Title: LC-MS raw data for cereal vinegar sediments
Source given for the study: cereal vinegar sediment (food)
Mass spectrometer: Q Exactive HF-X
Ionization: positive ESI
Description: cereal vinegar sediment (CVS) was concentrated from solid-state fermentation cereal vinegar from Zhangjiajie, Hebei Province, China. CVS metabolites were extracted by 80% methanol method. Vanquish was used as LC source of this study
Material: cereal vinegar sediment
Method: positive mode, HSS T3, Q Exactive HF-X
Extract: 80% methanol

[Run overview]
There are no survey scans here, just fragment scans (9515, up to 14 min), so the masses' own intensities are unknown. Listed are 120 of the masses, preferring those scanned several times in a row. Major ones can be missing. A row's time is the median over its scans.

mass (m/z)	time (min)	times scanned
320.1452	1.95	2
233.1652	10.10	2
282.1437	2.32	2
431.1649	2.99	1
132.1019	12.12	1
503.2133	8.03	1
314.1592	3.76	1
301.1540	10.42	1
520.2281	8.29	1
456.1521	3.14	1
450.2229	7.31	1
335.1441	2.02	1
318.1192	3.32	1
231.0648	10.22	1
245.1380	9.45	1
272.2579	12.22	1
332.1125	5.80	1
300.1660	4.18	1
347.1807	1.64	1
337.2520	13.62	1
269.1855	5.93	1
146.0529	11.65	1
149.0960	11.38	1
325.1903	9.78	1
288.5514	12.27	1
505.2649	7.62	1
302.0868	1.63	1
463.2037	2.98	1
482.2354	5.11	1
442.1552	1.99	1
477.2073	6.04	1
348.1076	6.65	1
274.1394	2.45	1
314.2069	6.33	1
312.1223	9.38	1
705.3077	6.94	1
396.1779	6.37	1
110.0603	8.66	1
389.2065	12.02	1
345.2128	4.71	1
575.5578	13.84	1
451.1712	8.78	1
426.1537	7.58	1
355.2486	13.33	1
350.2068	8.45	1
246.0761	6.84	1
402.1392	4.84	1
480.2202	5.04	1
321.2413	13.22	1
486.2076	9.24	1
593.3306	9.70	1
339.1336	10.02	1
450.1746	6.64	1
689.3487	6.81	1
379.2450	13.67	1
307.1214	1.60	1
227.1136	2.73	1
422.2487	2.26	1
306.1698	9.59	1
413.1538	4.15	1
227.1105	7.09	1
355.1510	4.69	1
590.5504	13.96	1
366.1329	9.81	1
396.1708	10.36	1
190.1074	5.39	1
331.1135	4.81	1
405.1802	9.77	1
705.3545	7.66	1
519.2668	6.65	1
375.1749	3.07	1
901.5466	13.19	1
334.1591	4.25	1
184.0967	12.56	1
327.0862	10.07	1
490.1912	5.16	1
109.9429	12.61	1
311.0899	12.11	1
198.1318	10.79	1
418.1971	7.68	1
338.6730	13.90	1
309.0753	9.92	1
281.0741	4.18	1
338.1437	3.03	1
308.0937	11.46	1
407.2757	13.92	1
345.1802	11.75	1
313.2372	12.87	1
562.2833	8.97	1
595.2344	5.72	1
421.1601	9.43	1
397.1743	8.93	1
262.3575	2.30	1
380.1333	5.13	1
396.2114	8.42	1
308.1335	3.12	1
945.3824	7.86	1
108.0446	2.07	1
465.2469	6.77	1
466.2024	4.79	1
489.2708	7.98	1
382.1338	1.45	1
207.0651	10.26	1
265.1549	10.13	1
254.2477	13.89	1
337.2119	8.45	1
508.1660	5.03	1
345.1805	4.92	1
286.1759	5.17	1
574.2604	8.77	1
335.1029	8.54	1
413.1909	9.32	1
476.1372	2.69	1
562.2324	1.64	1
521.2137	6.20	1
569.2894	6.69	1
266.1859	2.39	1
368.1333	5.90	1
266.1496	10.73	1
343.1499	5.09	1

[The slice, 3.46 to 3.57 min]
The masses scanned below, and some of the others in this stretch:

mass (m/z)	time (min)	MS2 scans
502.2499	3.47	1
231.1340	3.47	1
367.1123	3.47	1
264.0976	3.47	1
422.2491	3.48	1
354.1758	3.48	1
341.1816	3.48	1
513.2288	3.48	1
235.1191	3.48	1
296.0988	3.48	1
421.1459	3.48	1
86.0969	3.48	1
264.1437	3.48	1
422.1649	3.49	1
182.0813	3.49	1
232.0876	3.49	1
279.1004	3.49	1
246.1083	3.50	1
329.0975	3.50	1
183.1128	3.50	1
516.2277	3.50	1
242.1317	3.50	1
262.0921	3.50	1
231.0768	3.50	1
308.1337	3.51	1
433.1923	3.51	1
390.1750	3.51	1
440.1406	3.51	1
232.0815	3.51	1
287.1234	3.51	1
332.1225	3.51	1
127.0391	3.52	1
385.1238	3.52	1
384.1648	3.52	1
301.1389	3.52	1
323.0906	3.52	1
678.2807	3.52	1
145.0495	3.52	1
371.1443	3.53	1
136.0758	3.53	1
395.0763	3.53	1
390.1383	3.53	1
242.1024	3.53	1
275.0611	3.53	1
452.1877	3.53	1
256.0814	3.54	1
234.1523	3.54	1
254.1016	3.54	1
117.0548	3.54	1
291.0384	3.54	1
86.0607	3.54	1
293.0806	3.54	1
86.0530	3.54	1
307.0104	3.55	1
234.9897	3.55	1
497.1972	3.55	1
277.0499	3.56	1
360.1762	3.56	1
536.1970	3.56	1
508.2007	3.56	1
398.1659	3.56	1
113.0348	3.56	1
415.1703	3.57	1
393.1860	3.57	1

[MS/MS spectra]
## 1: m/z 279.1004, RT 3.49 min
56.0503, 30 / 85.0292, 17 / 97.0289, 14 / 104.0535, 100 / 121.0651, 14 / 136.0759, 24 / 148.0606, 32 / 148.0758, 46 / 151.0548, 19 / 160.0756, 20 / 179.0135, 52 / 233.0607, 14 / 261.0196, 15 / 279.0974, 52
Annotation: Losses from the precursor: C2H6O to 233.0607. Candidate ion formulas, none certain: C10H19N2O5S+, score 0.72. The first would be C10H18N2O5S as [M+H]+. Under C10H19N2O5S+: fragments: 233.0607 C8H13N2O4S+, 179.0135 C4H7N2O4S+, 151.0548 C4H11N2O2S+, 148.0758 C9H10NO+, 148.0606 C5H10NO4+, 136.0759 C8H10NO+, 121.0651 C8H9O+, 104.0535 C4H10NS+, 97.0289 C5H5O2+, 85.0292 C4H5O2+, 56.0503 C3H6N+. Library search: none.

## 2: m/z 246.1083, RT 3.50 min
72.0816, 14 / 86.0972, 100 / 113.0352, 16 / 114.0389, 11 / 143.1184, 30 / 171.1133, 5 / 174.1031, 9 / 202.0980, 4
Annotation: Ion formula C9H16N3O5+; adduct and structure open. Estimated probability 0.92.
Peak assignments:
- 72.0816 C4H10N+
- 86.0972 C5H12N+
- 113.0352 C4H5N2O2+
- 143.1184 C7H15N2O+
- 171.1133 C8H15N2O2+ (CHNO3 lost)

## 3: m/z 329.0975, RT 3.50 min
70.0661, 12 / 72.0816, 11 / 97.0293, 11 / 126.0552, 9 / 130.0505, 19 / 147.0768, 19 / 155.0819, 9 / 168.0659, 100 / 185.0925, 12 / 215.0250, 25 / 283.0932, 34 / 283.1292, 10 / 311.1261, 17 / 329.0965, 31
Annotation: C13H17N2O8+ fits the precursor's mass; [M+H]+ of C13H16N2O8. Structure not assigned.
Peak assignments:
- 70.0661 C4H8N+
- 72.0816 C4H10N+
- 97.0293 C5H5O2+
- 126.0552 C6H8NO2+
- 130.0505 C5H8NO3+
- 147.0768 C5H11N2O3+
- 155.0819 C7H11N2O2+
- 168.0659 C8H10NO3+
- 185.0925 C8H13N2O3+
- 283.0932 C12H15N2O6+ (CH2O2 lost)
- 329.0965 precursor

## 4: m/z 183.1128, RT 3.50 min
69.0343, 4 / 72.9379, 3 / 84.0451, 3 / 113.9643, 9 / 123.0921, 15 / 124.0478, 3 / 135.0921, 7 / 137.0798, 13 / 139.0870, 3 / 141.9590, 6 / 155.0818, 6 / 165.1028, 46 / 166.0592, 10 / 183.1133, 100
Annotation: C9H15N2O2+; most likely C9H14N2O2 as [M+H]+. No structure assigned. Estimated probability 0.72.
Peak assignments:
- 69.0343 C4H5O+
- 84.0451 C4H6NO+ (C5H9NO lost)
- 123.0921 C7H11N2+ (C2H4O2 lost)
- 135.0921 C8H11N2+ (CH4O2 lost)
- 155.0818 C7H11N2O2+ (C2H4 lost)
- 165.1028 C9H13N2O+ (H2O lost)
- 183.1133 precursor

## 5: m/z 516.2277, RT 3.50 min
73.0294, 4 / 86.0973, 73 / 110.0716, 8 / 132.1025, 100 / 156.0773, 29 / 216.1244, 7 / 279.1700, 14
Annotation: Tentative composition C20H38NO14+. Estimated probability 0.82.
Peak assignments:
- 73.0294 C3H5O2+
- 86.0973 C5H12N+
- 132.1025 C6H14NO2+
- 216.1244 C10H18NO4+

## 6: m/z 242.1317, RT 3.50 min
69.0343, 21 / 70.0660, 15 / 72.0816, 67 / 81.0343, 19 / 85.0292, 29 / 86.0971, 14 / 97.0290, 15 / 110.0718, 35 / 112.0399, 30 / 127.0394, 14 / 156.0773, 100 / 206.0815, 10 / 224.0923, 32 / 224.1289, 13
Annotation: Small ions: 110.0718 C5H8N3+, 86.0971 C5H12N+, 81.0343 C5H5O+, 72.0816 C4H10N+, 70.0660 C4H8N+, 69.0343 C4H5O+. Formula: undetermined. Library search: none.

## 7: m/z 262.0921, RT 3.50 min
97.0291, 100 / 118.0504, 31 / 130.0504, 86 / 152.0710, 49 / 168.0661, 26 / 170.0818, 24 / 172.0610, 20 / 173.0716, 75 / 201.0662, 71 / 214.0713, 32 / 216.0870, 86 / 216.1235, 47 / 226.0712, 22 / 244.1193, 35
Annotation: Ion formula C10H16NO7+; adduct and structure open. Estimated probability 1.00.
Peak assignments:
- 97.0291 C5H5O2+
- 118.0504 C4H8NO3+
- 130.0504 C5H8NO3+
- 152.0710 C8H10NO2+
- 168.0661 C8H10NO3+ (C2H6O4 lost)
- 170.0818 C8H12NO3+ (C2H4O4 lost)
- 172.0610 C7H10NO4+ (C3H6O3 lost)
- 214.0713 C9H12NO5+ (CH4O2 lost)
- 216.0870 C9H14NO5+ (CH2O2 lost)
- 226.0712 C10H12NO5+ (2 H2O lost)

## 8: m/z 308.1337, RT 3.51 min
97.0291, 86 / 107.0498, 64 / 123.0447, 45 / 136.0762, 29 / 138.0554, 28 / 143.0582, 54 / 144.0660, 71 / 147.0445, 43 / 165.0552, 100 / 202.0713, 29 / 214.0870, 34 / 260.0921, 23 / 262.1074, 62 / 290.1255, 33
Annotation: C12H22NO8+; most likely C12H21NO8 as [M+H]+. No structure assigned. Estimated probability 0.79.
Peak assignments:
- 97.0291 C5H5O2+
- 107.0498 C7H7O+
- 123.0447 C7H7O2+
- 136.0762 C8H10NO+
- 138.0554 C7H8NO2+
- 144.0660 C6H10NO3+
- 147.0445 C9H7O2+
- 165.0552 C9H9O3+
- 202.0713 C8H12NO5+
- 290.1255 C12H20NO7+ (H2O lost)

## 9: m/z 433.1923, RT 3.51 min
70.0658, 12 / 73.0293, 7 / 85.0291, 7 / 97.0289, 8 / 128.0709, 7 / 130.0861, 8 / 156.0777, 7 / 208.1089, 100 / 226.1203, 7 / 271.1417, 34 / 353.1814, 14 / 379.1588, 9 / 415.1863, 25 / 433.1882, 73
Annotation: Losses from the precursor: C6H10O5 to 271.1417. Small ions: 156.0777 C6H10N3O2+, 128.0709 C6H10NO2+, 97.0289 C5H5O2+, 85.0291 C4H5O2+, 73.0293 C3H5O2+, 70.0658 C4H8N+. Candidate ion formulas, none certain: C17H29N4O9+, score 0.16. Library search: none.

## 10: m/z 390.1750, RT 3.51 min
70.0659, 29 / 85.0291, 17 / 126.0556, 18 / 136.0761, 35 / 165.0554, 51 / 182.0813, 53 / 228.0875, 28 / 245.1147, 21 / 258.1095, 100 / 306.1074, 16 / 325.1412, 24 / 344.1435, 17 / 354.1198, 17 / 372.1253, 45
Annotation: Tentative composition C17H28NO9+. The call may need more than this one scan. Estimated probability 0.65.
Peak assignments:
- 85.0291 C4H5O2+
- 165.0554 C9H9O3+
- 182.0813 C9H12NO3+
- 228.0875 C10H14NO5+

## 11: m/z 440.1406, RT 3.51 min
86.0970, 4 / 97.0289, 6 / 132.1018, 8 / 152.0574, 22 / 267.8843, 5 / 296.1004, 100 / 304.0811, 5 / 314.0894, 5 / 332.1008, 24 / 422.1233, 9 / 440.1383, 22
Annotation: Small ions: 97.0289 C5H5O2+. Formula: undetermined. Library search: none.

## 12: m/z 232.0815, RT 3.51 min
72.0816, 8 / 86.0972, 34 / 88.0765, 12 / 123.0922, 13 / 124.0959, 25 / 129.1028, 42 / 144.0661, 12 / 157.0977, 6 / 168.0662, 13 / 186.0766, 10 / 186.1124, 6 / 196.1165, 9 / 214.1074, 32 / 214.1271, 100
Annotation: Tentative composition C9H14NO6+. Some main peaks are unassigned, so the spectrum may be mixed.

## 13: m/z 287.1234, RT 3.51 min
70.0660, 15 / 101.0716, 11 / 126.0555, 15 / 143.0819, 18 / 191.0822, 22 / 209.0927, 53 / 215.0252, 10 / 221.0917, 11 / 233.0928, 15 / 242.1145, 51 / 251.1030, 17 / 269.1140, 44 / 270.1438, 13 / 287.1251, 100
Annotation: Tentative composition C12H19N2O6+. This ion alone may not settle the call. Estimated probability 0.77.
Peak assignments:
- 70.0660 C4H8N+
- 101.0716 C4H9N2O+
- 126.0555 C6H8NO2+
- 143.0819 C6H11N2O2+
- 191.0822 C10H11N2O2+
- 209.0927 C10H13N2O3+ (C2H6O3 lost)
- 233.0928 C12H13N2O3+ (3 H2O lost)
- 251.1030 C12H15N2O4+ (2 H2O lost)
- 269.1140 C12H17N2O5+ (H2O lost)
- 287.1251 precursor

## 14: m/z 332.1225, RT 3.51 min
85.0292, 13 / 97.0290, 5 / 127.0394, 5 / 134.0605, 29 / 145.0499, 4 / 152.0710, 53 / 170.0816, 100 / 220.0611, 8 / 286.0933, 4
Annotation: Small ions: 170.0816 C8H12NO3+, 152.0710 C8H10NO2+, 127.0394 C6H7O3+, 85.0292 C4H5O2+. Formula: undetermined. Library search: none.

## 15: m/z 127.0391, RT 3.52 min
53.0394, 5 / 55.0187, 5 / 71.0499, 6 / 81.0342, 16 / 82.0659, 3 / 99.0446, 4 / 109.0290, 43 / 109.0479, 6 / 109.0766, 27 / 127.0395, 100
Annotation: Ion formula C6H7O3+; adduct and structure open. Estimated probability 1.00.
Peak assignments:
- 53.0394 C4H5+ (C2H2O3 lost)
- 55.0187 C3H3O+ (C3H4O2 lost)
- 71.0499 C4H7O+ (C2O2 lost)
- 81.0342 C5H5O+ (CH2O2 lost)
- 99.0446 C5H7O2+ (CO lost)
- 109.0290 C6H5O2+ (H2O lost)
- 127.0395 precursor

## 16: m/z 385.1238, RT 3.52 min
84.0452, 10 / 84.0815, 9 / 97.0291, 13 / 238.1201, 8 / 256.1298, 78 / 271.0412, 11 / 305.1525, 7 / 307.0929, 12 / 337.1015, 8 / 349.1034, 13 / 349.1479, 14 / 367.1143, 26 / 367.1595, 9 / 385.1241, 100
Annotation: Losses from the precursor: H2O to 367.1143, HCl to 349.1479, 2 H2O to 349.1034. Small ions: 97.0291 C5H5O2+, 84.0815 C5H10N+, 84.0452 C4H6NO+. Formula: undetermined. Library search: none.

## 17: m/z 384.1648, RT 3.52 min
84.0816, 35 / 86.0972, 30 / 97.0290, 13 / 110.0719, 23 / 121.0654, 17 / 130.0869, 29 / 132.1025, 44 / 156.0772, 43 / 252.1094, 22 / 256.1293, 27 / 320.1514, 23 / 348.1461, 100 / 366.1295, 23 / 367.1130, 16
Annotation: Tentative composition C18H26NO8+. Estimated probability 0.56.
Peak assignments:
- 84.0816 C5H10N+
- 86.0972 C5H12N+
- 97.0290 C5H5O2+
- 121.0654 C8H9O+
- 130.0869 C6H12NO2+
- 132.1025 C6H14NO2+
- 252.1094 C9H18NO7+
- 320.1514 C17H22NO5+ (CH2O2 + H2O lost)
- 348.1461 C18H22NO6+ (2 H2O lost)

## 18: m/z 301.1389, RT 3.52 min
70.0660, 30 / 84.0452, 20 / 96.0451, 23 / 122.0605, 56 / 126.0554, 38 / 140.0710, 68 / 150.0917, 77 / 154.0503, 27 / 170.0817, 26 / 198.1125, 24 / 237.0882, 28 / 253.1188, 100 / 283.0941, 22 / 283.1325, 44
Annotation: Ion formula C13H21N2O6+; adduct and structure open. Estimated probability 0.98.
Peak assignments:
- 70.0660 C4H8N+
- 84.0452 C4H6NO+
- 96.0451 C5H6NO+
- 122.0605 C7H8NO+
- 126.0554 C6H8NO2+
- 140.0710 C7H10NO2+
- 150.0917 C9H12NO+
- 154.0503 C7H8NO3+
- 170.0817 C8H12NO3+
- 198.1125 C10H16NO3+
- 237.0882 C11H13N2O4+
- 253.1188 C12H17N2O4+ (CH4O2 lost)

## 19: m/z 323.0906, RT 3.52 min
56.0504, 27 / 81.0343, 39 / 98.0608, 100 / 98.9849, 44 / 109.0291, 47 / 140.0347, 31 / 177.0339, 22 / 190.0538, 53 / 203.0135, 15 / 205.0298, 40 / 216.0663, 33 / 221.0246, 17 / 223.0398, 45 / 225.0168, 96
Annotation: Losses from the precursor: C6H10O4 to 177.0339. Small ions: 140.0347 C6H6NO3+, 109.0291 C6H5O2+, 98.0608 C5H8NO+, 81.0343 C5H5O+. Formula: undetermined. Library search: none.

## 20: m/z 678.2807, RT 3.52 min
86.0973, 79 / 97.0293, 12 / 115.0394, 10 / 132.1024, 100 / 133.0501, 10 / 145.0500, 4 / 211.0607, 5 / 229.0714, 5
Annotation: Candidate ion formulas, none certain: C26H48NO19+, score 0.79. Under C26H48NO19+: fragment formulas: 229.0714 C10H13O6+, 211.0607 C10H11O5+, 145.0500 C6H9O4+, 133.0501 C5H9O4+, 132.1024 C6H14NO2+, 115.0394 C5H7O3+, 97.0293 C5H5O2+, 86.0973 C5H12N+. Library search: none.

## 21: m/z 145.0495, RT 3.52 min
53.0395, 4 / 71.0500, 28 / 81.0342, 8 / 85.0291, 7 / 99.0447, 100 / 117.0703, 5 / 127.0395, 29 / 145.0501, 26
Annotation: Ion formula C6H9O4+; adduct and structure open. Estimated probability 1.00.
Peak assignments:
- 53.0395 C4H5+ (C2H4O4 lost)
- 71.0500 C4H7O+ (C2H2O3 lost)
- 81.0342 C5H5O+ (CH2O2 + H2O lost)
- 85.0291 C4H5O2+ (C2H4O2 lost)
- 99.0447 C5H7O2+ (CH2O2 lost)
- 127.0395 C6H7O3+ (H2O lost)
- 145.0501 precursor

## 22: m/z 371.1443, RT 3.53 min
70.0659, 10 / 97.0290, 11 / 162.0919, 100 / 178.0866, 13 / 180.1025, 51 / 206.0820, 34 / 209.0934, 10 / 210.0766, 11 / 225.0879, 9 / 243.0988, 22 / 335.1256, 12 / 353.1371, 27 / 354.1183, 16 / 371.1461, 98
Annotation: Ion C16H23N2O8+; neutral C16H22N2O8, RDBE 7; structure open.
Peak assignments:
- 70.0659 C4H8N+
- 97.0290 C5H5O2+
- 162.0919 C10H12NO+
- 178.0866 C10H12NO2+
- 180.1025 C10H14NO2+
- 206.0820 C11H12NO3+
- 209.0934 C10H13N2O3+
- 210.0766 C10H12NO4+
- 225.0879 C10H13N2O4+
- 243.0988 C10H15N2O5+
- 335.1256 C16H19N2O6+ (2 H2O lost)
- 353.1371 C16H21N2O7+ (H2O lost)
- 371.1461 precursor

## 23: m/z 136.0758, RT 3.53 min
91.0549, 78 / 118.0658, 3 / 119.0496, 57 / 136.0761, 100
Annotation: Ion formula C8H10NO+; adduct and structure open. Possibly formed in the source. Estimated probability 1.00.
Peak assignments:
- 91.0549 C7H7+ (CH3NO lost)
- 118.0658 C8H8N+ (H2O lost)
- 119.0496 C8H7O+ (NH3 lost)
- 136.0761 precursor

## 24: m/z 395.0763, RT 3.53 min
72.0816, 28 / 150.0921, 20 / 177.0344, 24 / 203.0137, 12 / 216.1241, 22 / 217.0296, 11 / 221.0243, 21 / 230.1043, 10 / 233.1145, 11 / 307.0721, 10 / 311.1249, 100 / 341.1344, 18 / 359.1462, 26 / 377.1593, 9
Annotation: Small ions: 150.0921 C9H12NO+, 72.0816 C4H10N+. Formula: undetermined. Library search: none.

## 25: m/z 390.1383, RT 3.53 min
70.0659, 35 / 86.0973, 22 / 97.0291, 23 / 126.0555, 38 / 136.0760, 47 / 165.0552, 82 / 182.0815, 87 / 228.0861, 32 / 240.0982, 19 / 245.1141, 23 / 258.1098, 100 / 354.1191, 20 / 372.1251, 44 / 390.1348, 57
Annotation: Losses from the precursor: 2 H2O to 354.1191, C6H10O5 to 228.0861. Small ions: 136.0760 C8H10NO+, 126.0555 C6H8NO2+, 97.0291 C5H5O2+, 86.0973 C5H12N+, 70.0659 C4H8N+. Candidate ion formulas, none certain: C13H26N3NaO7P+, score 0.09. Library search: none.

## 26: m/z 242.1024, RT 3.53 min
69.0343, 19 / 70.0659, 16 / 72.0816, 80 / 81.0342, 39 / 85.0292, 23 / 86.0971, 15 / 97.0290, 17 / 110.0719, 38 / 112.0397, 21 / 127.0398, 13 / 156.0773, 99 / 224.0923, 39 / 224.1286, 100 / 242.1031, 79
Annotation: Tentative composition C11H16NO5+. This ion alone may not settle the call. Estimated probability 0.61.
Peak assignments:
- 69.0343 C4H5O+
- 70.0659 C4H8N+
- 72.0816 C4H10N+
- 81.0342 C5H5O+
- 85.0292 C4H5O2+
- 86.0971 C5H12N+
- 97.0290 C5H5O2+
- 112.0397 C5H6NO2+
- 127.0398 C6H7O3+
- 224.0923 C11H14NO4+ (H2O lost)
- 242.1031 precursor

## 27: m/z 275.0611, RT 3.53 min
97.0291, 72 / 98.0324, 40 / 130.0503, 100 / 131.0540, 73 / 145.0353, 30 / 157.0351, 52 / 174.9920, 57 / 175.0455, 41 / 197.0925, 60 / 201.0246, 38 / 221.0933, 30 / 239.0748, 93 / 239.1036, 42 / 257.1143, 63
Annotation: Formula: undetermined. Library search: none.

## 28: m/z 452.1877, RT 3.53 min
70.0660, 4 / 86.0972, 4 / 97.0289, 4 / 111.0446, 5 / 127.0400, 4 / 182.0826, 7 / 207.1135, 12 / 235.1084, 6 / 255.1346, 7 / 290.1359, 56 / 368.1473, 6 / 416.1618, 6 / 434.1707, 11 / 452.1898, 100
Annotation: Losses from the precursor: C6H10O5 to 290.1359. Small ions: 127.0400 C6H7O3+, 111.0446 C6H7O2+, 97.0289 C5H5O2+, 86.0972 C5H12N+, 70.0660 C4H8N+. Formula: undetermined. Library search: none.

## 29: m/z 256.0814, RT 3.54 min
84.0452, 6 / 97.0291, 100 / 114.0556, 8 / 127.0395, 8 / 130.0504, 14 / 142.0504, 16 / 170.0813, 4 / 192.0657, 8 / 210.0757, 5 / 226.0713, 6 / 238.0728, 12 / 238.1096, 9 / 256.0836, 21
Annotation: Ion formula C11H14NO6+; adduct and structure open. Estimated probability 0.99. Class: Carboxylic acids and derivatives.
Peak assignments:
- 84.0452 C4H6NO+
- 97.0291 C5H5O2+
- 114.0556 C5H8NO2+
- 127.0395 C6H7O3+
- 130.0504 C5H8NO3+
- 142.0504 C6H8NO3+
- 170.0813 C8H12NO3+ (C3H2O3 lost)
- 192.0657 C10H10NO3+ (CH2O2 + H2O lost)
- 226.0713 C10H12NO5+ (CH2O lost)
- 238.0728 C11H12NO5+ (H2O lost)
- 256.0836 precursor

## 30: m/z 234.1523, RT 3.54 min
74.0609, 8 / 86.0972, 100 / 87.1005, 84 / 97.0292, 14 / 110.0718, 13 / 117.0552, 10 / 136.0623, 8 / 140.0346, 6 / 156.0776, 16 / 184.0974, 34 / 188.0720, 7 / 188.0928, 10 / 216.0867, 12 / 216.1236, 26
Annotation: Small ions: 86.0972 C5H12N+, 74.0609 C3H8NO+. Formula: undetermined. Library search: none.

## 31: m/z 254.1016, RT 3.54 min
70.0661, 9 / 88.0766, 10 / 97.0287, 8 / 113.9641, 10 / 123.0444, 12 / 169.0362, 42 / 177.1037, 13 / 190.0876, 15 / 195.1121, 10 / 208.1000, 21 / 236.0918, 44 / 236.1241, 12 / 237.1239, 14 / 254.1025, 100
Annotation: Tentative composition C12H16NO5+. Estimated probability 0.82.
Peak assignments:
- 70.0661 C4H8N+
- 88.0766 C4H10NO+
- 97.0287 C5H5O2+
- 123.0444 C7H7O2+
- 190.0876 C11H12NO2+ (CH2O2 + H2O lost)
- 236.0918 C12H14NO4+ (H2O lost)
- 254.1025 precursor

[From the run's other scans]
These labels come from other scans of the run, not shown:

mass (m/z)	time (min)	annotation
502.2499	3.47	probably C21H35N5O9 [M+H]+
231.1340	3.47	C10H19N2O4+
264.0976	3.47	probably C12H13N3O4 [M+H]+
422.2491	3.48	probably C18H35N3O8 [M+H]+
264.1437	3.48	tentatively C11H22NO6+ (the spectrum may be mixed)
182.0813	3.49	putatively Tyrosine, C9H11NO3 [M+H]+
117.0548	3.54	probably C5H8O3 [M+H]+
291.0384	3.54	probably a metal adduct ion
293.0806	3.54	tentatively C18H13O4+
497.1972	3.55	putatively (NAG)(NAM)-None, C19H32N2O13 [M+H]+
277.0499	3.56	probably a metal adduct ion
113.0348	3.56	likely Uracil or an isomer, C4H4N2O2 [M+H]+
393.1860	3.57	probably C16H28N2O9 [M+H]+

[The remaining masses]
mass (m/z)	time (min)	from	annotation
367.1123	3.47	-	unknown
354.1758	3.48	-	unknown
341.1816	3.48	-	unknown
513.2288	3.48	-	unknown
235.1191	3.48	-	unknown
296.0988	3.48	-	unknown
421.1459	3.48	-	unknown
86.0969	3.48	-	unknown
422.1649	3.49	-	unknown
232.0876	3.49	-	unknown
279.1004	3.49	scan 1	unknown
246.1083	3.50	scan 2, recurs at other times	C9H16N3O5+ (perhaps background, or a peak's tail)
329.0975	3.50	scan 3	probably C13H16N2O8 [M+H]+
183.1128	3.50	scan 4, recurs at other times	probably C9H14N2O2 [M+H]+ (perhaps background, or a peak's tail)
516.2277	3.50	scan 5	tentatively C20H38NO14+
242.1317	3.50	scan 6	unknown
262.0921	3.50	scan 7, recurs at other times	C10H16NO7+ (perhaps background, or a peak's tail)
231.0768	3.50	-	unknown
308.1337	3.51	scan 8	probably C12H21NO8 [M+H]+
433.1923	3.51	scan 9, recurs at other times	unknown (perhaps background, or a peak's tail)
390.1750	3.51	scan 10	tentatively C17H28NO9+
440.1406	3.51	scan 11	unknown
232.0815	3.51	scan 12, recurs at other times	tentatively C9H14NO6+ (the spectrum may be mixed) (perhaps background, or a peak's tail)
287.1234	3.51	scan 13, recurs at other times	tentatively C12H19N2O6+ (perhaps background, or a peak's tail)
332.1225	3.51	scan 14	unknown
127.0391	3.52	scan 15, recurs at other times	C6H7O3+ (perhaps background, or a peak's tail)
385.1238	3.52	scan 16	unknown
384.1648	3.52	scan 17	tentatively C18H26NO8+
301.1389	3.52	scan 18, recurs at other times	C13H21N2O6+ (perhaps background, or a peak's tail)
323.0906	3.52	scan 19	unknown
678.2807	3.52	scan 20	unknown
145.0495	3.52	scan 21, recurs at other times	C6H9O4+ (perhaps background, or a peak's tail)
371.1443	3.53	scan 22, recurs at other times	C16H23N2O8+ (perhaps background, or a peak's tail)
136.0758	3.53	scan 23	C8H10NO+
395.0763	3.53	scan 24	unknown
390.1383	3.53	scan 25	unknown
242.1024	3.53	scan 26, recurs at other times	tentatively C11H16NO5+ (perhaps background, or a peak's tail)
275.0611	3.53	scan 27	unknown
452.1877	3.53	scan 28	unknown
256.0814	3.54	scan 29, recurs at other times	C11H14NO6+ (perhaps background, or a peak's tail)
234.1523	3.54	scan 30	unknown
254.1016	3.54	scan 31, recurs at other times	tentatively C12H16NO5+ (perhaps background, or a peak's tail)
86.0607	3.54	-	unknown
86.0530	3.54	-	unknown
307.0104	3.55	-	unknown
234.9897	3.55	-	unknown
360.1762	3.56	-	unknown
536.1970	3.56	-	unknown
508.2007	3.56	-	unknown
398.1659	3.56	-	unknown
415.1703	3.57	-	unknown